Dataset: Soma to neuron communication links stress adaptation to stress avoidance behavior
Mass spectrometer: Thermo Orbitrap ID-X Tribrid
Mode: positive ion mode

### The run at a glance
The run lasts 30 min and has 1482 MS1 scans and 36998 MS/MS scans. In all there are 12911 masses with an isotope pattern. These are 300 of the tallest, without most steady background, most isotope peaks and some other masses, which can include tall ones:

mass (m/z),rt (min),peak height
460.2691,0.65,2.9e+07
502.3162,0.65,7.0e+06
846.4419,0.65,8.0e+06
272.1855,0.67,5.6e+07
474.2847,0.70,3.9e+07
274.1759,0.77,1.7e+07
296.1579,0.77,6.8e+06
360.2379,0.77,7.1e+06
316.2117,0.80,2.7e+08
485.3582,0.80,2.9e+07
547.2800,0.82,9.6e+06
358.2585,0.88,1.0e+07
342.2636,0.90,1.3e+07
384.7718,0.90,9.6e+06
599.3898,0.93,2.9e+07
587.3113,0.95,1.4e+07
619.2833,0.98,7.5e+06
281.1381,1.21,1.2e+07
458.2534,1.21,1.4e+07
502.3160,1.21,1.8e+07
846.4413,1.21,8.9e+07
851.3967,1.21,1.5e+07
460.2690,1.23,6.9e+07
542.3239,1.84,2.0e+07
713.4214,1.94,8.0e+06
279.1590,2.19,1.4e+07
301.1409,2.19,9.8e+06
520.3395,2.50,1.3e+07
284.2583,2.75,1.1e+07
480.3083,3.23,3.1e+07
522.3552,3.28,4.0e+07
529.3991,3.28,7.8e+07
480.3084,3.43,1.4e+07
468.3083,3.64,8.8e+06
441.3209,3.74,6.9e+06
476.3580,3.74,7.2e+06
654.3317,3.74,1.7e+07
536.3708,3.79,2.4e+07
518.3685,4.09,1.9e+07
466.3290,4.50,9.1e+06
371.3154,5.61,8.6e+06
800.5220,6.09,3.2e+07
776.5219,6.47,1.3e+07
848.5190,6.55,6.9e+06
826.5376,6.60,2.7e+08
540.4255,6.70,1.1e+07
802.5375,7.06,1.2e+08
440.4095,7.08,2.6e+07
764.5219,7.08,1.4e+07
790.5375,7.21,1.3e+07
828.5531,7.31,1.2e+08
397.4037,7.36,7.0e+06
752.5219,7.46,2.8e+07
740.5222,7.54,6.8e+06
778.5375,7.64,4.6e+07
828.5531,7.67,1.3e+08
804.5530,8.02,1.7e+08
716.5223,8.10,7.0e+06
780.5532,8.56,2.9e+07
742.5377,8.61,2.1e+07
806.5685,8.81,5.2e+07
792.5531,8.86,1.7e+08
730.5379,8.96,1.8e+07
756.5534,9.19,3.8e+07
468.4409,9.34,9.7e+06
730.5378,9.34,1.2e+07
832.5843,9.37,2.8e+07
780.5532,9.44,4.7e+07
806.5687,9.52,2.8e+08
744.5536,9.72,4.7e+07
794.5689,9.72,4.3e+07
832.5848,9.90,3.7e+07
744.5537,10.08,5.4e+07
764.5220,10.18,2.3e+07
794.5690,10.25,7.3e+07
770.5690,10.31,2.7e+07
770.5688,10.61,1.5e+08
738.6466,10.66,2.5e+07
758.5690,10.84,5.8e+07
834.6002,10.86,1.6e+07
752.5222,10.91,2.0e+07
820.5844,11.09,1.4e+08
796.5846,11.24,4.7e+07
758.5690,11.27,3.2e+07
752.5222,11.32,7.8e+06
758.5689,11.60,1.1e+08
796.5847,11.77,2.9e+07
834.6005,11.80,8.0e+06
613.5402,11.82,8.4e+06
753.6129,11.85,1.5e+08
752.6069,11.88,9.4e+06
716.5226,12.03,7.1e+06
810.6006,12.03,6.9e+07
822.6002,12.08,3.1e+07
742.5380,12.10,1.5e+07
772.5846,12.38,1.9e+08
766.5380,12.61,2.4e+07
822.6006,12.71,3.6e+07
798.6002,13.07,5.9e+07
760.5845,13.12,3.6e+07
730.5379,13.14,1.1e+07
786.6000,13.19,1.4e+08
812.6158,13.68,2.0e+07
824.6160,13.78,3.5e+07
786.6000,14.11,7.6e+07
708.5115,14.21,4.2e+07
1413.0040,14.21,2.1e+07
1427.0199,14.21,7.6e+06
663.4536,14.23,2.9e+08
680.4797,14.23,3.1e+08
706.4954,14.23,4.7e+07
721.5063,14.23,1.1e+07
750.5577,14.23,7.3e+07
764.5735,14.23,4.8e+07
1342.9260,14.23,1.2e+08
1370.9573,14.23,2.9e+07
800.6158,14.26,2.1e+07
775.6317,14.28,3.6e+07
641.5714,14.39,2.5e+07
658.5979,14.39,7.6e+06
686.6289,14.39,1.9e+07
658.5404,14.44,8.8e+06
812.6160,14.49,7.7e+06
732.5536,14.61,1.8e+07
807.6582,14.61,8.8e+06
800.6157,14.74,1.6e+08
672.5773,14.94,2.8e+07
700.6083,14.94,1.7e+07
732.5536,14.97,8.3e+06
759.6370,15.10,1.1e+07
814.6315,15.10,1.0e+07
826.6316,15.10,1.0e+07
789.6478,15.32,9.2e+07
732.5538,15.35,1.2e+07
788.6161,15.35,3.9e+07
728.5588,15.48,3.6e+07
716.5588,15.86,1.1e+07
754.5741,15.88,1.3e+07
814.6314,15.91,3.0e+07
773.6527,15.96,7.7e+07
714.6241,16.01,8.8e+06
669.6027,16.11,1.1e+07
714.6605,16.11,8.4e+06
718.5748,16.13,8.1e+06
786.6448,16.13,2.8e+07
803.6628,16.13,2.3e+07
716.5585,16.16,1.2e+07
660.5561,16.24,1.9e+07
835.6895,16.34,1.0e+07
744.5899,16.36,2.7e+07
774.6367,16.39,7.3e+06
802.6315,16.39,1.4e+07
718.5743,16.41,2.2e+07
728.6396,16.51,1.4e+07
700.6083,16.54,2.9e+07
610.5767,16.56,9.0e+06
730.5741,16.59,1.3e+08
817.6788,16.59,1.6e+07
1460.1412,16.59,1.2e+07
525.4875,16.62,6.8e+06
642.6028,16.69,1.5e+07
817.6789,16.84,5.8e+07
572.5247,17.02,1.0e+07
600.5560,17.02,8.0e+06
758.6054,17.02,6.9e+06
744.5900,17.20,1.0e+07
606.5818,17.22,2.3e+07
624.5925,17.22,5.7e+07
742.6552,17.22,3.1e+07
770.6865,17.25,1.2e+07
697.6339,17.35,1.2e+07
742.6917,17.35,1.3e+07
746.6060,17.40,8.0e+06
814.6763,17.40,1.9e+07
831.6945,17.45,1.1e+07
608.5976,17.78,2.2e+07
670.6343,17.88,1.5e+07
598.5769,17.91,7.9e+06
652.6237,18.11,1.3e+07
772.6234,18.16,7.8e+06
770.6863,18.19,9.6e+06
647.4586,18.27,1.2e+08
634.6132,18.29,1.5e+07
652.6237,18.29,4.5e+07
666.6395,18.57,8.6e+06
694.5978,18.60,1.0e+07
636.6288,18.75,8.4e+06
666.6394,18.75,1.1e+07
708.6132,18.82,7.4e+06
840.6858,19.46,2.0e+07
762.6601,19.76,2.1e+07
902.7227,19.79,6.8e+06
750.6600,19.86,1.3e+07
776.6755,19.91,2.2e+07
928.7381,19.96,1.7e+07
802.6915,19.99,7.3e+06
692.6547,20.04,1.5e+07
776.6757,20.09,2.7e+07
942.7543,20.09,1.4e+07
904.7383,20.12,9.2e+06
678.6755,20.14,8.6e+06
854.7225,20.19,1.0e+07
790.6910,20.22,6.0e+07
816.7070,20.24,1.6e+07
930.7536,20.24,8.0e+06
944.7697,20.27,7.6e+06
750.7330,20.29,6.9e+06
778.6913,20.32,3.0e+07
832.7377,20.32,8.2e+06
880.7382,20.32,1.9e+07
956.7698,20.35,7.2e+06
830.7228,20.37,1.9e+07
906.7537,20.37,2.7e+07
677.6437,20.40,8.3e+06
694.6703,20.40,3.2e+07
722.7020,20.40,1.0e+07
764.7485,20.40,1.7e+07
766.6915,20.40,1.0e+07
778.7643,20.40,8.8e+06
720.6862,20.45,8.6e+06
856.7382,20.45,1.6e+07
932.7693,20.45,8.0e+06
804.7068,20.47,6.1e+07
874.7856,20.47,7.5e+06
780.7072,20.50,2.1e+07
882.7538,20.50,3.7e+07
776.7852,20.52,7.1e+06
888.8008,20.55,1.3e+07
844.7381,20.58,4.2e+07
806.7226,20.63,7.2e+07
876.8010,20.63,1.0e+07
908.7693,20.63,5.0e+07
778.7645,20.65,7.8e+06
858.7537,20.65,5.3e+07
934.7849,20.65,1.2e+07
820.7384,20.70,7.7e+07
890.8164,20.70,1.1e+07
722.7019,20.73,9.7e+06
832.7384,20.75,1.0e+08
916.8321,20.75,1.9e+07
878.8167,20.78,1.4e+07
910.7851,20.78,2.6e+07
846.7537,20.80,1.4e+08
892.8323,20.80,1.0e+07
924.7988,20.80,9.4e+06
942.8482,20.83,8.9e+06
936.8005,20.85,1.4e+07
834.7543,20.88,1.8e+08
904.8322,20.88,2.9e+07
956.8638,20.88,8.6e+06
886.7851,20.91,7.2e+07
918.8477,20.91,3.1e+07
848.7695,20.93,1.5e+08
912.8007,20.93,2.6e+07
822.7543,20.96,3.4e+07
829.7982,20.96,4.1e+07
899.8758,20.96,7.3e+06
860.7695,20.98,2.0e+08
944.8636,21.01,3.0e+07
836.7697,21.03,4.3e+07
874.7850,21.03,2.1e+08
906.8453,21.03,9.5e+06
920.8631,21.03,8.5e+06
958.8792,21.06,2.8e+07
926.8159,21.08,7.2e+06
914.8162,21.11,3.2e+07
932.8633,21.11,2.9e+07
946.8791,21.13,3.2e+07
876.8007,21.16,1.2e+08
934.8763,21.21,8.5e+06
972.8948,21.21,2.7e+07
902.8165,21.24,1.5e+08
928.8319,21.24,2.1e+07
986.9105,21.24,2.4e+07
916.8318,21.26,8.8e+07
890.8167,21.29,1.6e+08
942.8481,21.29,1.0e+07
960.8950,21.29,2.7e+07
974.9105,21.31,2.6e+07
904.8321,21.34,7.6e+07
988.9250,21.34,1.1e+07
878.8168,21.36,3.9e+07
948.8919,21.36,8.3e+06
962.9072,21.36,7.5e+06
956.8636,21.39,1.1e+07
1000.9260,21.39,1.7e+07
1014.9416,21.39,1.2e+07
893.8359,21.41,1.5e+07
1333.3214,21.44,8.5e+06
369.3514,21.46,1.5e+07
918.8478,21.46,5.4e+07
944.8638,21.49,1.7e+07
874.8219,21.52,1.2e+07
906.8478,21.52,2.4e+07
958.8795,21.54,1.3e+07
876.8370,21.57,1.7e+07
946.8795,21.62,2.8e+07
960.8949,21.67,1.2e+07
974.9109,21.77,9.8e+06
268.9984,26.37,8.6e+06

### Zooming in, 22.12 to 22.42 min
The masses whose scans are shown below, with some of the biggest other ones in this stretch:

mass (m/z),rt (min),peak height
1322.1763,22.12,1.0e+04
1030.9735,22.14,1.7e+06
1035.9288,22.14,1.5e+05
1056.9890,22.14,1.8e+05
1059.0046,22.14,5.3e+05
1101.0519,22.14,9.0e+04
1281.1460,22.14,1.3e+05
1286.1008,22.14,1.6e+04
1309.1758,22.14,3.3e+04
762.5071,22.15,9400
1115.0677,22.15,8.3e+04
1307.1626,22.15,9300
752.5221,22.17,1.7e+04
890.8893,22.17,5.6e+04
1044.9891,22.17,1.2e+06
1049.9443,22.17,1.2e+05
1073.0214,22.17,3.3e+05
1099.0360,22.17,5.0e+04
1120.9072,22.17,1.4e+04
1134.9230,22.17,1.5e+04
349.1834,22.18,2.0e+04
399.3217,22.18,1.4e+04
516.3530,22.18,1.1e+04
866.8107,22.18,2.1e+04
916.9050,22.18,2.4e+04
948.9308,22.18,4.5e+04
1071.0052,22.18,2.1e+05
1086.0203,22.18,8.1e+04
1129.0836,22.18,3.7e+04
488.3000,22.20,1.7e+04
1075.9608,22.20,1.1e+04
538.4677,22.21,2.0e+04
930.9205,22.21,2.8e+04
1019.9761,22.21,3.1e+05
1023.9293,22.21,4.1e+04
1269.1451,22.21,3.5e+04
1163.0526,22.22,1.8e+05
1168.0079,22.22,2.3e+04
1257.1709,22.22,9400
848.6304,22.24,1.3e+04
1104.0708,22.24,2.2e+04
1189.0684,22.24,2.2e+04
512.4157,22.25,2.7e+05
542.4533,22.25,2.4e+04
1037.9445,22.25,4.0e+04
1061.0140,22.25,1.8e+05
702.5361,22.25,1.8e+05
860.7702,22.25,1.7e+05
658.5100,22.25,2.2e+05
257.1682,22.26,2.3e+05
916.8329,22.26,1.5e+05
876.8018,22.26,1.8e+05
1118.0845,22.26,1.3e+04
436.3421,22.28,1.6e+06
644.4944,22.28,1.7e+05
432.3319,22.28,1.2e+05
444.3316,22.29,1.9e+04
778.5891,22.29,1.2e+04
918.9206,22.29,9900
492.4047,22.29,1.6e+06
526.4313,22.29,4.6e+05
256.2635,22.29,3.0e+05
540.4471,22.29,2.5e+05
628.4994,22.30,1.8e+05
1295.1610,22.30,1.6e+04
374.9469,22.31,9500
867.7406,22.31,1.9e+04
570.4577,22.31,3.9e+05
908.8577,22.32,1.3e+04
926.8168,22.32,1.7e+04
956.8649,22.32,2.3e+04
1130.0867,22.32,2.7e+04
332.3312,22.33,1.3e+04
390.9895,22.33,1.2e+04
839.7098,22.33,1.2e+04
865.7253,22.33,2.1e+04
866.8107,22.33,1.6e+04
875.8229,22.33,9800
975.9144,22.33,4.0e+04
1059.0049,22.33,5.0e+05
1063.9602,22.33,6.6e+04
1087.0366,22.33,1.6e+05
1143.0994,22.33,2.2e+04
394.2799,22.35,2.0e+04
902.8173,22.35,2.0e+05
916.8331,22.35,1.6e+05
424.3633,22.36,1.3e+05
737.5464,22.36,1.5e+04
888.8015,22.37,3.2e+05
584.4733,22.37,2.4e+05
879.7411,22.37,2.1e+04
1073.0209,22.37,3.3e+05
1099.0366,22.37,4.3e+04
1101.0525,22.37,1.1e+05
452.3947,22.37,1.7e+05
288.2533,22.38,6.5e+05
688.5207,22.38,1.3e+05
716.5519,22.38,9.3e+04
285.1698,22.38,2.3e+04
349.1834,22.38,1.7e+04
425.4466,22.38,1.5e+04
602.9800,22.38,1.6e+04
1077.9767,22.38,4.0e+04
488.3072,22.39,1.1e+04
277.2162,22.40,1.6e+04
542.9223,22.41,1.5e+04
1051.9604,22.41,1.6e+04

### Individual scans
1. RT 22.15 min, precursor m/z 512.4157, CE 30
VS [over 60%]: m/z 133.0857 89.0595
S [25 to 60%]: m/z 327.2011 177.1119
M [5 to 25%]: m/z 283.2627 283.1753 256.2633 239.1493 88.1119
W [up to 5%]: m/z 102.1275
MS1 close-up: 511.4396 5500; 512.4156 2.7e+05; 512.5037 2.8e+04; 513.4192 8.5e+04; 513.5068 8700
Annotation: C26H58NO8+; most likely C26H54O8 as [M+NH4]+. No structure assigned. Likely class: Organooxygen compounds.
Annotated peaks:
327.2011: C14H31O8+ (loss of C12H27N)
283.1753: C12H27O7+
256.2633: C16H34NO+
239.1493: C10H23O6+
177.1119: C8H17O4+
133.0857: C6H13O3+
89.0595: C4H9O2+

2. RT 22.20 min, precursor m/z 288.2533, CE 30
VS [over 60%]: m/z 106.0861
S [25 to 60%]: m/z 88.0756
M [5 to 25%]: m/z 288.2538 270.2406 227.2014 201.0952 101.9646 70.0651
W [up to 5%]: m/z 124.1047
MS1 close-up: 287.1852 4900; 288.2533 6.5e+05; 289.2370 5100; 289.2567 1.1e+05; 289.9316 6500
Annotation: [M+H]+ of Lauryl diethanolamide (C16H33NO3); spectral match. C(O)CN(CCO)C(=O)CCCCCCCCCCC The spectrum does not place double bonds or branches. Compound class: Lipids and lipid-like molecules > Fatty Acyls.
Annotated peaks:
288.2538: C16H34NO3+ (precursor)
106.0861: C4H12NO2+ (loss of C12H22O)
88.0756: C4H10NO+
70.0651: C4H8N+

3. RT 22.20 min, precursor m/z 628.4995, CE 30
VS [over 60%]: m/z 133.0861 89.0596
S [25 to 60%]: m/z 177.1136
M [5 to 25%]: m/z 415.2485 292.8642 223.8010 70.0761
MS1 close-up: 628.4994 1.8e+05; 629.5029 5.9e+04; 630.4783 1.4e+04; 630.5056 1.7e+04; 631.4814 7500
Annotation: The ion is C32H70NO10+. Likely class: Organooxygen compounds.
Annotated peaks:
177.1136: C11H15NO+•
133.0861: C6H13O3+
89.0596: C4H9O2+

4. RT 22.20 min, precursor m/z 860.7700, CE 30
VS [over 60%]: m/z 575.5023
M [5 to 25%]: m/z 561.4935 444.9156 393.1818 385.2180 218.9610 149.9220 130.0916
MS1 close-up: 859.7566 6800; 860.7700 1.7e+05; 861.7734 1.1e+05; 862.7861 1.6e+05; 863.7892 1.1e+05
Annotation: triacylglycerol; TG 51:3; C54H98O6; [M+NH4]+.
Annotated peaks:
575.5023: C37H67O4+

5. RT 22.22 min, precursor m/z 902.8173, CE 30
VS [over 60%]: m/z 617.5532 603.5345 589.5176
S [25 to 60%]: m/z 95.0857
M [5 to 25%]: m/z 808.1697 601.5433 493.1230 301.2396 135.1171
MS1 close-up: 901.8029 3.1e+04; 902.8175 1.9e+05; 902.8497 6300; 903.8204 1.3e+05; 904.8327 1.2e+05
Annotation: Level 3: TG 54:3 | C57H104O6 | [M+NH4]+.
Annotated peaks:
603.5345: C39H71O4+
601.5433: C39H71NO3+•
589.5176: C38H69O4+
301.2396: C20H31NO+•
135.1171: C10H15+
95.0857: C7H11+

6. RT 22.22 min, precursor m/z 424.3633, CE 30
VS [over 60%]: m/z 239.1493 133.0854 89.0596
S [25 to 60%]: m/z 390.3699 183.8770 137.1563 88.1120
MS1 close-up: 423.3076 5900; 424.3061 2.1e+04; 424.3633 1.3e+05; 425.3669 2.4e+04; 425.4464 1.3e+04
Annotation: The ion is C22H50NO6+. Likely class: Organooxygen compounds.
Annotated peaks:
239.1493: C10H23O6+ (loss of C12H27N)

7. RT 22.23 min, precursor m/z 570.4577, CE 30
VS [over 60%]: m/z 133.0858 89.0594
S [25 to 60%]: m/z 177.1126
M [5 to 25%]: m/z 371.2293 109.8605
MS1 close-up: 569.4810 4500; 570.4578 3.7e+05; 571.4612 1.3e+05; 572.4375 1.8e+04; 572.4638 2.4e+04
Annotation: C29H64NO9+; most likely C29H60O9 as [M+NH4]+. No structure assigned. Likely class: Organooxygen compounds.
Ranked candidates for C29H60O9 [M+NH4]+:
CCCCCCCCCCCC(C)OCCOCCOCCOCCOCCOCCOCCOCCO 26%
CCCCCCCCCCCCCOCCOCCOCCOCCOCCOCCOCCOCCO 14%
CCCCCCCCCCC(CC)OCCOCCOCCOCCOCCOCCOCCOCCO (in silico) 4%
CCCCCCC(CCCCCC)OCCOCCOCCOCCOCCOCCOCCOCCO (in silico) 3%
not listed 53%
Annotated peaks:
177.1126: C8H17O4+
133.0858: C6H13O3+
89.0594: C4H9O2+

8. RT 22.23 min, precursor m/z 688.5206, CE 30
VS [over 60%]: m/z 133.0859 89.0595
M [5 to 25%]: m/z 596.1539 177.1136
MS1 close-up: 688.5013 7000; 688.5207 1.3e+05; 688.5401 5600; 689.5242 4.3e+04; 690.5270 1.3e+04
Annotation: The ion is C34H74NO12+. Likely class: Organooxygen compounds.
Annotated peaks:
177.1136: C11H15NO+•
133.0859: C6H13O3+
89.0595: C4H9O2+

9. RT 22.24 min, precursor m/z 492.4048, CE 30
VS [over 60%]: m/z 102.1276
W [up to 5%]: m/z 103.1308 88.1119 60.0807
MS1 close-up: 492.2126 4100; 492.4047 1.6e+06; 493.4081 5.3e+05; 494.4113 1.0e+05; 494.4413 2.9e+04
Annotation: Best ion formula, uncertain: C30H54NO4+.
Annotated peaks:
102.1276: C6H16N+

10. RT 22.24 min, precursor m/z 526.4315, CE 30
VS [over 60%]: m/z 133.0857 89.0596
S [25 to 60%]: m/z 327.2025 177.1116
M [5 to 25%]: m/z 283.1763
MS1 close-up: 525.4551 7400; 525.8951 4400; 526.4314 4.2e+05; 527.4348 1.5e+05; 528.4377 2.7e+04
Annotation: C27H60NO8+; most likely C27H56O8 as [M+NH4]+. No structure assigned. Likely class: Organooxygen compounds.
Ranked candidates for C27H56O8 [M+NH4]+:
CCCCCCCCCCCCCOCCOCCOCCOCCOCCOCCOCCO 19%
CCCCCCCCCCCC(C)OCCOCCOCCOCCOCCOCCOCCO (in silico) 10%
not listed 71%

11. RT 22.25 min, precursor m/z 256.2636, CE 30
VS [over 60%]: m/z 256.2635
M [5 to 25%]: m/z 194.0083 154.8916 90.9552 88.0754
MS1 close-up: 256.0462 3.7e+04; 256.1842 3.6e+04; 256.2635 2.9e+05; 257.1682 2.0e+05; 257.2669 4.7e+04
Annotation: Best ion formula, uncertain: C16H34NO+. A better scan would help confirm this.

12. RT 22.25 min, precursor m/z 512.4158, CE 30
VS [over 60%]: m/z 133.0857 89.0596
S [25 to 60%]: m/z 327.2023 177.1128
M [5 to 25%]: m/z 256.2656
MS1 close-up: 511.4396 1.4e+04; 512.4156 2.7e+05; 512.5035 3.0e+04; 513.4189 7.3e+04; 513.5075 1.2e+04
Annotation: C26H58NO8+; most likely C26H54O8 as [M+NH4]+. No structure assigned. Likely class: Organooxygen compounds.
Annotated peaks:
133.0857: C6H13O3+
89.0596: C4H9O2+

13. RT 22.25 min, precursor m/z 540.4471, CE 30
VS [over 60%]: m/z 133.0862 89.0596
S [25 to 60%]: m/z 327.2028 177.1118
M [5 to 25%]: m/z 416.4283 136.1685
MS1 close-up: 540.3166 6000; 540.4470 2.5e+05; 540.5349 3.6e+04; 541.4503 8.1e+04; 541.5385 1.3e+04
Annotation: [M+NH4]+ of C28H58O8; a weak lead is CCCCCCCCCCCCCCOCCOCCOCCOCCOCCOCCOCCO or something close to it. Likely class: Organooxygen compounds.

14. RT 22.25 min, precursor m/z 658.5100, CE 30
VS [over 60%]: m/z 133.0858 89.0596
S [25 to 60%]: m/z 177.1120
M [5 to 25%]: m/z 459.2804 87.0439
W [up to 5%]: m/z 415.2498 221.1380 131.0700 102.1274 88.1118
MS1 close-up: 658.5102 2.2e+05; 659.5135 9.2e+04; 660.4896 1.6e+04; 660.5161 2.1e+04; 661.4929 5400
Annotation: C33H72NO11+; most likely C33H68O11 as [M+NH4]+. No structure assigned. Likely class: Organooxygen compounds.
Ranked candidates for C33H68O11 [M+NH4]+:
C13-Alcohol-10-ethoxylate, CCCCCCCCCCCCCOCCOCCOCCOCCOCCOCCOCCOCCOCCOCCO 23%
CCCCCCCCCCCC(C)OCCOCCOCCOCCOCCOCCOCCOCCOCCOCCO 20%
CC(C)CCCCCCCCCCOCCOCCOCCOCCOCCOCCOCCOCCOCCOCCO 5%
not listed 52%
Annotated peaks:
459.2804: C20H43O11+ (loss of C13H29N)
177.1120: C8H17O4+
133.0858: C6H13O3+
89.0596: C4H9O2+
87.0439: C4H7O2+

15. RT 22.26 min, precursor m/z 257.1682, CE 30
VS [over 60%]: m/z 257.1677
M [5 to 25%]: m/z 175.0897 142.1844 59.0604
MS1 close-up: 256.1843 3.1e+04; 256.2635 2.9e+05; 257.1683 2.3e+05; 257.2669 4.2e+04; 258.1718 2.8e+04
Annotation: Best ion formula, uncertain: C13H25N2OS+. A better scan would help confirm this.
Annotated peaks:
257.1677: C13H25N2OS+ (precursor)
175.0897: C7H15N2OS+ (loss of C6H10)
59.0604: C2H7N2+ (loss of C11H18OS)

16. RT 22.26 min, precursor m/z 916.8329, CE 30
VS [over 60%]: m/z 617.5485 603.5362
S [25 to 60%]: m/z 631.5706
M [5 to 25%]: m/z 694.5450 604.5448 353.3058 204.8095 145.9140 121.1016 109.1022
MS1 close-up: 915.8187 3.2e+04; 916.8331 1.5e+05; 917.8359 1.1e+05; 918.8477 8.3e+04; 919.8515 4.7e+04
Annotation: [M+NH4]+ of TG 55:3, C58H106O6 (rule-based lipid annotation).
Annotated peaks:
617.5485: C40H73O4+
121.1016: C9H13+

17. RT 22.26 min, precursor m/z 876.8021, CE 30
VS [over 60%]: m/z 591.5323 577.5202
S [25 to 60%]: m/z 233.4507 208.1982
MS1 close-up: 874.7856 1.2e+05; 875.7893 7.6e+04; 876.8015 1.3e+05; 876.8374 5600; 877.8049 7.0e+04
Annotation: Best ion formula, uncertain: C55H106NO6+.

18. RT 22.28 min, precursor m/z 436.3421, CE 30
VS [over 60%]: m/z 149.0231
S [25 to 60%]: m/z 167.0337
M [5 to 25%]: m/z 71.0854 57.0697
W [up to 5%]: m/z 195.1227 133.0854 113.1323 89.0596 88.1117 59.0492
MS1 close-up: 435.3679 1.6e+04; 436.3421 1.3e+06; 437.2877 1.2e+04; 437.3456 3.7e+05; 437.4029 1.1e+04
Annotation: C26H46NO4+; most likely C26H42O4 as [M+NH4]+. No structure assigned. Likely class: Benzene and substituted derivatives.
Annotated peaks:
167.0337: C8H7O4+
149.0231: C8H5O3+
71.0854: C5H11+
57.0697: C4H9+

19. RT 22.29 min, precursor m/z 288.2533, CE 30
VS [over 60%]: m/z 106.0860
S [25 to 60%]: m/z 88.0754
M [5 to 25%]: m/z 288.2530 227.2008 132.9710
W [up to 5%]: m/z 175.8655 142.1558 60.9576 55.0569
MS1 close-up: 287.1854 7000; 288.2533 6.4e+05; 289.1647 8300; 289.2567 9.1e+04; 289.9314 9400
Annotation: [M+H]+ of C16H33NO3: Lauryl diethanolamide, CCCCCCCCCCCC(=O)N(CCO)CCO, or an isomer much like it. Likely class: Fatty Acyls.
Ranked candidates for C16H33NO3 [M+H]+:
Lauryl diethanolamide, CCCCCCCCCCCC(=O)N(CCO)CCO 16%
not listed 84%
Annotated peaks:
288.2530: C16H34NO3+ (precursor)
227.2008: C14H27O2+ (loss of C2H7NO)
106.0860: C4H12NO2+ (loss of C12H22O)
88.0754: C4H10NO+

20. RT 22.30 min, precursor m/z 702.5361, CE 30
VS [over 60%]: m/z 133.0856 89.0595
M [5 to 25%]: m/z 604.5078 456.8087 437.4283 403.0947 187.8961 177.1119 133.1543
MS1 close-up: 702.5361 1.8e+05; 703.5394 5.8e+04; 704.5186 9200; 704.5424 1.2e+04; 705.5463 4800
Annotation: C35H76NO12+; most likely C35H72O12 as [M+NH4]+. No structure assigned. Likely class: Organooxygen compounds.
Ranked candidates for C35H72O12 [M+NH4]+:
CCCCCCCCCCCCCOCCOCCOCCOCCOCCOCCOCCOCCOCCOCCOCCO 49%
CC(C)CCCCCCCCCCOCCOCCOCCOCCOCCOCCOCCOCCOCCOCCOCCO 3%
not listed 48%
Annotated peaks:
177.1119: C8H17O4+
133.0856: C6H13O3+
89.0595: C4H9O2+

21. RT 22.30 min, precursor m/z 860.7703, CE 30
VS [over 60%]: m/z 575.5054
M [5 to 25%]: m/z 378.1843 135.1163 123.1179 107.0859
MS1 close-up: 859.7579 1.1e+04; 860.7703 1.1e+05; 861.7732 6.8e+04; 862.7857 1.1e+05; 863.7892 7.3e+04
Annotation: [M+NH4]+ of TG 51:3, C54H98O6 (rule-based lipid annotation).
Annotated peaks:
135.1163: C10H15+
107.0859: C8H11+

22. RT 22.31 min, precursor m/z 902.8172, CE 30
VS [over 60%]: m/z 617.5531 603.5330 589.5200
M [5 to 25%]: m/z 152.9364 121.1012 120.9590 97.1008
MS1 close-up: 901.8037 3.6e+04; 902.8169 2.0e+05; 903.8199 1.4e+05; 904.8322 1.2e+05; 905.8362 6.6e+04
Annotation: Lipid: TG 54:3 (C57H104O6, [M+NH4]+).
Annotated peaks:
603.5330: C39H71O4+
121.1012: C9H13+
97.1008: C7H13+

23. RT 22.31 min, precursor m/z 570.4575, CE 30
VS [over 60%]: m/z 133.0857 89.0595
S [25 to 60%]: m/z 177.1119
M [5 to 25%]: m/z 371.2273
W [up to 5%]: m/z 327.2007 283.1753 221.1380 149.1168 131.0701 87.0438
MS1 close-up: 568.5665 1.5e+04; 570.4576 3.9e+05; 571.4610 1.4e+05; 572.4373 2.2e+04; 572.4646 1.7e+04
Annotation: C29H64NO9+; most likely C29H60O9 as [M+NH4]+. No structure assigned. Likely class: Organooxygen compounds.
Ranked candidates for C29H60O9 [M+NH4]+:
CCCCCCCCCCCC(C)OCCOCCOCCOCCOCCOCCOCCOCCO 26%
CCCCCCCCCCCCCOCCOCCOCCOCCOCCOCCOCCOCCO 14%
CCCCCCCCCCC(CC)OCCOCCOCCOCCOCCOCCOCCOCCO (in silico) 4%
CCCCCCC(CCCCCC)OCCOCCOCCOCCOCCOCCOCCOCCO (in silico) 3%
not listed 53%
Annotated peaks:
371.2273: C16H35O9+ (loss of C13H29N)
327.2007: C14H31O8+
177.1119: C8H17O4+
133.0857: C6H13O3+
89.0595: C4H9O2+
87.0438: C4H7O2+

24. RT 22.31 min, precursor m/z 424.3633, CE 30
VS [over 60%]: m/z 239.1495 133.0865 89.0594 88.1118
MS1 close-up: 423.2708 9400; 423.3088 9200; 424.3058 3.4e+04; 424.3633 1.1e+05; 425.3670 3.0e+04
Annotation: The ion is C22H50NO6+. Likely class: Organooxygen compounds.

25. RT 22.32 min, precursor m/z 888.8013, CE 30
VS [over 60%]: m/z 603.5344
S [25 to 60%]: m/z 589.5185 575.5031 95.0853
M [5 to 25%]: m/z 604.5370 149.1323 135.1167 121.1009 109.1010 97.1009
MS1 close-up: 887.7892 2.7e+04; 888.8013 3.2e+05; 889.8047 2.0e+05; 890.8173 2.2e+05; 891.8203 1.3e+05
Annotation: Level 3: TG 53:3 | C56H102O6 | [M+NH4]+.
Annotated peaks:
603.5344: C39H71O4+
589.5185: C38H69O4+
575.5031: C37H67O4+
149.1323: C11H17+
135.1167: C10H15+
121.1009: C9H13+
109.1010: C8H13+
97.1009: C7H13+
95.0853: C7H11+

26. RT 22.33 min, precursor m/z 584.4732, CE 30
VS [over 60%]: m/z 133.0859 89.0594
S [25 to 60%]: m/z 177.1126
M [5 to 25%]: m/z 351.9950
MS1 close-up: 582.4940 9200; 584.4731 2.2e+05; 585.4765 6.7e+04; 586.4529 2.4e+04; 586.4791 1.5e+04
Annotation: [M+NH4]+ of C30H62O9; a weak lead is CCCCCCCCCCCCCCOCCOCCOCCOCCOCCOCCOCCOCCO or something close to it. Likely class: Organooxygen compounds.
Annotated peaks:
177.1126: C8H17O4+
133.0859: C6H13O3+
89.0594: C4H9O2+

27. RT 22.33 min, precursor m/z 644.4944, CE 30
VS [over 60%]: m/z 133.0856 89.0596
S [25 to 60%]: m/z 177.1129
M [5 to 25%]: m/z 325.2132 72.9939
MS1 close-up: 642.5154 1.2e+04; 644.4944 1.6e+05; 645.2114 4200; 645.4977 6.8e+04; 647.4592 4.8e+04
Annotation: [M+NH4]+ of C32H66O11; a weak lead is CCCCCCCCCCCCOCCOCCOCCOCCOCCOCCOCCOCCOCCOCCO or something close to it. Likely class: Organooxygen compounds.
Annotated peaks:
133.0856: C6H13O3+
89.0596: C4H9O2+

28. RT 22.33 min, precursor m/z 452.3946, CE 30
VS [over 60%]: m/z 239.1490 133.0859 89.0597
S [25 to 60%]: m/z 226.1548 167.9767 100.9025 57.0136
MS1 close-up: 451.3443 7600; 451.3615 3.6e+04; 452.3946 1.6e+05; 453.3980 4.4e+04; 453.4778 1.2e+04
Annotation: [M+NH4]+ of C24H50O6; a weak lead is CCCCCCCCCCCCCCOCCOCCOCCOCCOCCO or something close to it. Likely class: Organooxygen compounds.
Annotated peaks:
239.1490: C10H23O6+

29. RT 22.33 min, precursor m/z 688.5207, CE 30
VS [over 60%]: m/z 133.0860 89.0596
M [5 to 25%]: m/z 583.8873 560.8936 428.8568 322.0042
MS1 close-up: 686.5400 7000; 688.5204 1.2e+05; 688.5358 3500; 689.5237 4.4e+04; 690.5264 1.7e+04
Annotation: Best ion formula, uncertain: C34H74NO12+.
Ranked candidates for C34H70O12 [M+NH4]+:
CCCCCCCCCCCCOCCOCCOCCOCCOCCOCCOCCOCCOCCOCCOCCO 16%
CCCCCCCOCCOCCOCCOCCOCCOCCOCCOCCOCCOCCOCCOCCCCC 3%
not listed 81%
Annotated peaks:
133.0860: C6H13O3+
89.0596: C4H9O2+

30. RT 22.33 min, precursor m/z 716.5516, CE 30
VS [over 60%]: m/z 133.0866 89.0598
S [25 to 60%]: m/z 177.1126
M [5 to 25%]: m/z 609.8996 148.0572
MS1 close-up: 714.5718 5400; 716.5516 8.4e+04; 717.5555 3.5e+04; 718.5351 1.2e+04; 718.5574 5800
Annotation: C36H78NO12+; most likely C36H74O12 as [M+NH4]+. No structure assigned.
Annotated peaks:
177.1126: C8H17O4+
133.0866: C6H13O3+
89.0598: C4H9O2+

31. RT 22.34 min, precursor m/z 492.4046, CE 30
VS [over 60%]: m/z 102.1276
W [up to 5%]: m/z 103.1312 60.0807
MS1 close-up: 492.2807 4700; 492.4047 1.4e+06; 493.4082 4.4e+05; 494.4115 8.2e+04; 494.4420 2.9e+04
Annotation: Best ion formula, uncertain: C30H54NO4+.
Annotated peaks:
102.1276: C6H16N+

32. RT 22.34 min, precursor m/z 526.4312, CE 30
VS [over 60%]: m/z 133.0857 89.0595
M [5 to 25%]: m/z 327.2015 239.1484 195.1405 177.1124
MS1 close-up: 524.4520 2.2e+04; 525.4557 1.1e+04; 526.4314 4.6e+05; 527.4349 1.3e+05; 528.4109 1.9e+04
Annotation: C27H60NO8+; most likely C27H56O8 as [M+NH4]+. No structure assigned. Likely class: Organooxygen compounds.
Ranked candidates for C27H56O8 [M+NH4]+:
CCCCCCCCCCCCCOCCOCCOCCOCCOCCOCCOCCO 19%
CCCCCCCCCCCC(C)OCCOCCOCCOCCOCCOCCOCCO (in silico) 10%
not listed 71%
Annotated peaks:
327.2015: C14H31O8+ (loss of C13H29N)
239.1484: C10H23O6+

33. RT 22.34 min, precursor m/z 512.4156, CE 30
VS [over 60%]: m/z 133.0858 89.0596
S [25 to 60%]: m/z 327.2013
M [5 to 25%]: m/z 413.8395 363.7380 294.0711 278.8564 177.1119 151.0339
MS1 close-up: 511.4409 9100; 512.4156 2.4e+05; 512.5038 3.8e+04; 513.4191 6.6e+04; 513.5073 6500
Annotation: C26H58NO8+; most likely C26H54O8 as [M+NH4]+. No structure assigned. Likely class: Organooxygen compounds.
Annotated peaks:
327.2013: C14H31O8+ (loss of C12H27N)
177.1119: C8H17O4+
133.0858: C6H13O3+
89.0596: C4H9O2+

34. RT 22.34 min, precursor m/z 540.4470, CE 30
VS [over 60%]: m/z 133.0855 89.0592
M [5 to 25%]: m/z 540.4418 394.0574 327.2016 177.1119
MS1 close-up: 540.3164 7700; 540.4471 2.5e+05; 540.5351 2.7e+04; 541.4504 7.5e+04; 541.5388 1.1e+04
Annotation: [M+NH4]+ of C28H58O8; a weak lead is CCCCCCCCCCCCCCOCCOCCOCCOCCOCCOCCOCCO or something close to it. Likely class: Organooxygen compounds.
Annotated peaks:
540.4418: C28H62NO8+ (precursor)
327.2016: C14H31O8+

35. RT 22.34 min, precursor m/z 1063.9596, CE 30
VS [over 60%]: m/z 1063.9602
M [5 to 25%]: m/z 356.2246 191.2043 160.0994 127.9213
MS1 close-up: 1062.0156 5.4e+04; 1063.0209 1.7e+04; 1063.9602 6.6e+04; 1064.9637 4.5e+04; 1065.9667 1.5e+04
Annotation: The ion is C68H128NaO6+. Another ion of the same compound would help confirm this.

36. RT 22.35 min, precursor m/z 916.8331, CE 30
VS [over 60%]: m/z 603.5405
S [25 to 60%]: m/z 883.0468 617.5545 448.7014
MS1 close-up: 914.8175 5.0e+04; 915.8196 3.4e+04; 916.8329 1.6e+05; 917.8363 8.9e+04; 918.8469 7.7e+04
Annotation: The ion is C58H110NO6+. A better scan would help confirm this.

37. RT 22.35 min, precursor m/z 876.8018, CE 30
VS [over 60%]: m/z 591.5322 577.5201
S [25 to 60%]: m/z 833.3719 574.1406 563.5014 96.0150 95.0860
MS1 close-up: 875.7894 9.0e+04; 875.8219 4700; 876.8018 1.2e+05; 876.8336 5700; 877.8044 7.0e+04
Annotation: The ion is C55H106NO6+.

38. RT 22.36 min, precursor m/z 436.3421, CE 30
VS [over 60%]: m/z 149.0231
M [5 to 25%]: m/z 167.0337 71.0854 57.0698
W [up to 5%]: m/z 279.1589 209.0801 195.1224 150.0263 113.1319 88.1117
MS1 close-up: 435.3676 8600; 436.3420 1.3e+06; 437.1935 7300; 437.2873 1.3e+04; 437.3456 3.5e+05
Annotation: C26H46NO4+; most likely C26H42O4 as [M+NH4]+. No structure assigned. Likely class: Benzene and substituted derivatives.
Annotated peaks:
167.0337: C8H7O4+
149.0231: C8H5O3+
71.0854: C5H11+
57.0698: C4H9+

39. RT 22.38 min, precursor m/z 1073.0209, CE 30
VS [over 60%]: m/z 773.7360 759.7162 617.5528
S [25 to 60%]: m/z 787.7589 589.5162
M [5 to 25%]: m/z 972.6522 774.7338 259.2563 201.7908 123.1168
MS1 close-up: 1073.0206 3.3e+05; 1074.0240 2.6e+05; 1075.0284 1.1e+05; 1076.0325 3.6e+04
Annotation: Best ion formula, uncertain: C69H134NO6+. A better scan would help confirm this.

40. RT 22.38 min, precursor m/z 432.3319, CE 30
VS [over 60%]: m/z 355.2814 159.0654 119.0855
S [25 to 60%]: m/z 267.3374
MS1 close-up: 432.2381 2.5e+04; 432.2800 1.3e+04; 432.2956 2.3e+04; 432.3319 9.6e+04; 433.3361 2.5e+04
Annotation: Best ion formula, uncertain: C23H46NO6+. A better scan would help confirm this.

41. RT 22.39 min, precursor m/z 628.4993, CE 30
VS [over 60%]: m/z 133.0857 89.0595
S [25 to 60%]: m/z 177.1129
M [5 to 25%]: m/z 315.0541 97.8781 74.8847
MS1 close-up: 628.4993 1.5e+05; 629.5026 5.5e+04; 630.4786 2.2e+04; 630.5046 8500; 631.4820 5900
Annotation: [M+NH4]+ of C32H66O10; a weak lead is CCCCCCCCCCCCCCOCCOCCOCCOCCOCCOCCOCCOCCOCCO or something close to it. Likely class: Organooxygen compounds.
Annotated peaks:
133.0857: C6H13O3+
89.0595: C4H9O2+

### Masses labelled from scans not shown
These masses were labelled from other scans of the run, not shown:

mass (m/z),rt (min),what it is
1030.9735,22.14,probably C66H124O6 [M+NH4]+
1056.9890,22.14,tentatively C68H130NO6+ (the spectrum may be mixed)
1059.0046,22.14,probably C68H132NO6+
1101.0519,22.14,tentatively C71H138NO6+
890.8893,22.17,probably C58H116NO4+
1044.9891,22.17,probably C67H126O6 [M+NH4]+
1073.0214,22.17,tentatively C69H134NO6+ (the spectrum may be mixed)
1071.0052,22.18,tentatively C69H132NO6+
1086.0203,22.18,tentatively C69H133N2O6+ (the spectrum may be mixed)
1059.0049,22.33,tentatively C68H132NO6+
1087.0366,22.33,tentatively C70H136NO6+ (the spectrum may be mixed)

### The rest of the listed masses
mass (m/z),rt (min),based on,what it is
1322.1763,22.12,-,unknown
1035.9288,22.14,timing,probably [M+Na]+ of the molecule that gives 1030.9735 (C66H124O6)
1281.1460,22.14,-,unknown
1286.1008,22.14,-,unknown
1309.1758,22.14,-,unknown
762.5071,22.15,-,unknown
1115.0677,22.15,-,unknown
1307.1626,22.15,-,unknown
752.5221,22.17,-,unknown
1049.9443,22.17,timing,probably [M+Na]+ of the molecule that gives 1044.9891 (C67H126O6)
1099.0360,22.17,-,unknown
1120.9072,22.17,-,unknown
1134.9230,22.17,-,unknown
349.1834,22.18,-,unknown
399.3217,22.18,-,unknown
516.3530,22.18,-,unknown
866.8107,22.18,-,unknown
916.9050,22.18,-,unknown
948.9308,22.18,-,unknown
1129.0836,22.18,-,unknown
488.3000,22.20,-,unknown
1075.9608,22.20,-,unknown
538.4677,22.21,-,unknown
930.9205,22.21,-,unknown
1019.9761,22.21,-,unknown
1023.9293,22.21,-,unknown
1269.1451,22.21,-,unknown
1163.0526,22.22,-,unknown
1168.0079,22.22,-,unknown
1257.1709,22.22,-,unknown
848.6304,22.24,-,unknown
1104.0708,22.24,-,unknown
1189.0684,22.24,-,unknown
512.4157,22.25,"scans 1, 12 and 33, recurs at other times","probably C26H54O8 [M+NH4]+ (perhaps background, or a peak's tail)"
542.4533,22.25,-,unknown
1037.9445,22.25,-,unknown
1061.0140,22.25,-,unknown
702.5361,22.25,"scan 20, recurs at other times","probably C35H72O12 [M+NH4]+ (perhaps background, or a peak's tail)"
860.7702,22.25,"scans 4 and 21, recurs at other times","TG 51:3, C54H98O6 [M+NH4]+ (perhaps background, or a peak's tail)"
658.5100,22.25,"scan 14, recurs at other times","probably C33H68O11 [M+NH4]+ (perhaps background, or a peak's tail)"
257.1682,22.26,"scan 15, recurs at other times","tentatively C13H25N2OS+ (perhaps background, or a peak's tail)"
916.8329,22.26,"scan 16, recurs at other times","TG 55:3, C58H106O6 [M+NH4]+ (perhaps background, or a peak's tail)"
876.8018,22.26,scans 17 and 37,tentatively C55H106NO6+
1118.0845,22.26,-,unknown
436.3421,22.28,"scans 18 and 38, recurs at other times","probably C26H42O4 [M+NH4]+ (perhaps background, or a peak's tail)"
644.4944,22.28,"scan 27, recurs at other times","tentatively CCCCCCCCCCCCOCCOCCOCCOCCOCCOCCOCCOCCOCCOCCO or an isomer, C32H66O11 [M+NH4]+, usually a lab contaminant (perhaps background, or a peak's tail)"
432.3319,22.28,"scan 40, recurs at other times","tentatively C23H46NO6+ (perhaps background, or a peak's tail)"
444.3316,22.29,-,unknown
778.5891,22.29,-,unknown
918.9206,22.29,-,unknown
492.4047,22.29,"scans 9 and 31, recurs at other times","tentatively C30H54NO4+ (perhaps background, or a peak's tail)"
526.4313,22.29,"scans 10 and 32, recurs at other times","probably C27H56O8 [M+NH4]+ (perhaps background, or a peak's tail)"
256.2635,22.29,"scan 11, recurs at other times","tentatively C16H34NO+ (perhaps background, or a peak's tail)"
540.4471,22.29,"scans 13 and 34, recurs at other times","tentatively CCCCCCCCCCCCCCOCCOCCOCCOCCOCCOCCOCCO or an isomer, C28H58O8 [M+NH4]+, usually a lab contaminant (perhaps background, or a peak's tail)"
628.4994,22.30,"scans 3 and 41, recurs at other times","tentatively CCCCCCCCCCCCCCOCCOCCOCCOCCOCCOCCOCCOCCOCCO or an isomer, C32H66O10 [M+NH4]+, usually a lab contaminant (perhaps background, or a peak's tail)"
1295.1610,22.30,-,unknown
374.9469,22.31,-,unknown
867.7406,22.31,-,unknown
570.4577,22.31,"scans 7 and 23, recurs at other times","probably C29H60O9 [M+NH4]+ (perhaps background, or a peak's tail)"
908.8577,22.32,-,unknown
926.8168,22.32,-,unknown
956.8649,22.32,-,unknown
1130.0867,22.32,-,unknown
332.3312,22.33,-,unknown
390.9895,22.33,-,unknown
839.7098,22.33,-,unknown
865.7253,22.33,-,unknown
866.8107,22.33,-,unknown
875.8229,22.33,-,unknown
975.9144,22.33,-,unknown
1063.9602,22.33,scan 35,probably C68H128NaO6+
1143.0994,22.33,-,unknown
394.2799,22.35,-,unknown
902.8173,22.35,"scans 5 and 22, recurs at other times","TG 54:3, C57H104O6 [M+NH4]+ (perhaps background, or a peak's tail)"
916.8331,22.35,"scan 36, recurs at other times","probably C58H110NO6+ (perhaps background, or a peak's tail)"
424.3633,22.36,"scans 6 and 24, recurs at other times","C22H50NO6+ (perhaps background, or a peak's tail)"
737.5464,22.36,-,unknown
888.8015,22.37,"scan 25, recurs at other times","TG 53:3, C56H102O6 [M+NH4]+ (perhaps background, or a peak's tail)"
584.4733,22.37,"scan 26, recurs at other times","tentatively CCCCCCCCCCCCCCOCCOCCOCCOCCOCCOCCOCCOCCO or an isomer, C30H62O9 [M+NH4]+, usually a lab contaminant (perhaps background, or a peak's tail)"
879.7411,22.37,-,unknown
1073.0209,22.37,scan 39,tentatively C69H134NO6+
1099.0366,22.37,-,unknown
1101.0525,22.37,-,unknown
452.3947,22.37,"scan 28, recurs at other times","tentatively CCCCCCCCCCCCCCOCCOCCOCCOCCOCCO or an isomer, C24H50O6 [M+NH4]+, usually a lab contaminant (perhaps background, or a peak's tail)"
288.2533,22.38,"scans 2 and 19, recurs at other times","putatively Lauryl diethanolamide or an isomer, C16H33NO3 [M+H]+, usually a lab contaminant (perhaps background, or a peak's tail)"
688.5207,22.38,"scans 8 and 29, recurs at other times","C34H74NO12+ (perhaps background, or a peak's tail)"
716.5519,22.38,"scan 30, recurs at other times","probably C36H74O12 [M+NH4]+ (perhaps background, or a peak's tail)"
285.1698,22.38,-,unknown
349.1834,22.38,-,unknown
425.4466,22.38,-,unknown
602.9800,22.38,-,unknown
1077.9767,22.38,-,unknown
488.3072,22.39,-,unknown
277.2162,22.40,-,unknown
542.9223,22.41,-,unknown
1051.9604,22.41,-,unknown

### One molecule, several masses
- At 22.14 min, 2 masses probably come from one molecule, C66H124O6: 1030.9735 [M+NH4]+ and 1035.9288 [M+Na]+.
- At 22.17 min, 2 masses probably come from one molecule, C67H126O6: 1044.9891 [M+NH4]+ and 1049.9443 [M+Na]+.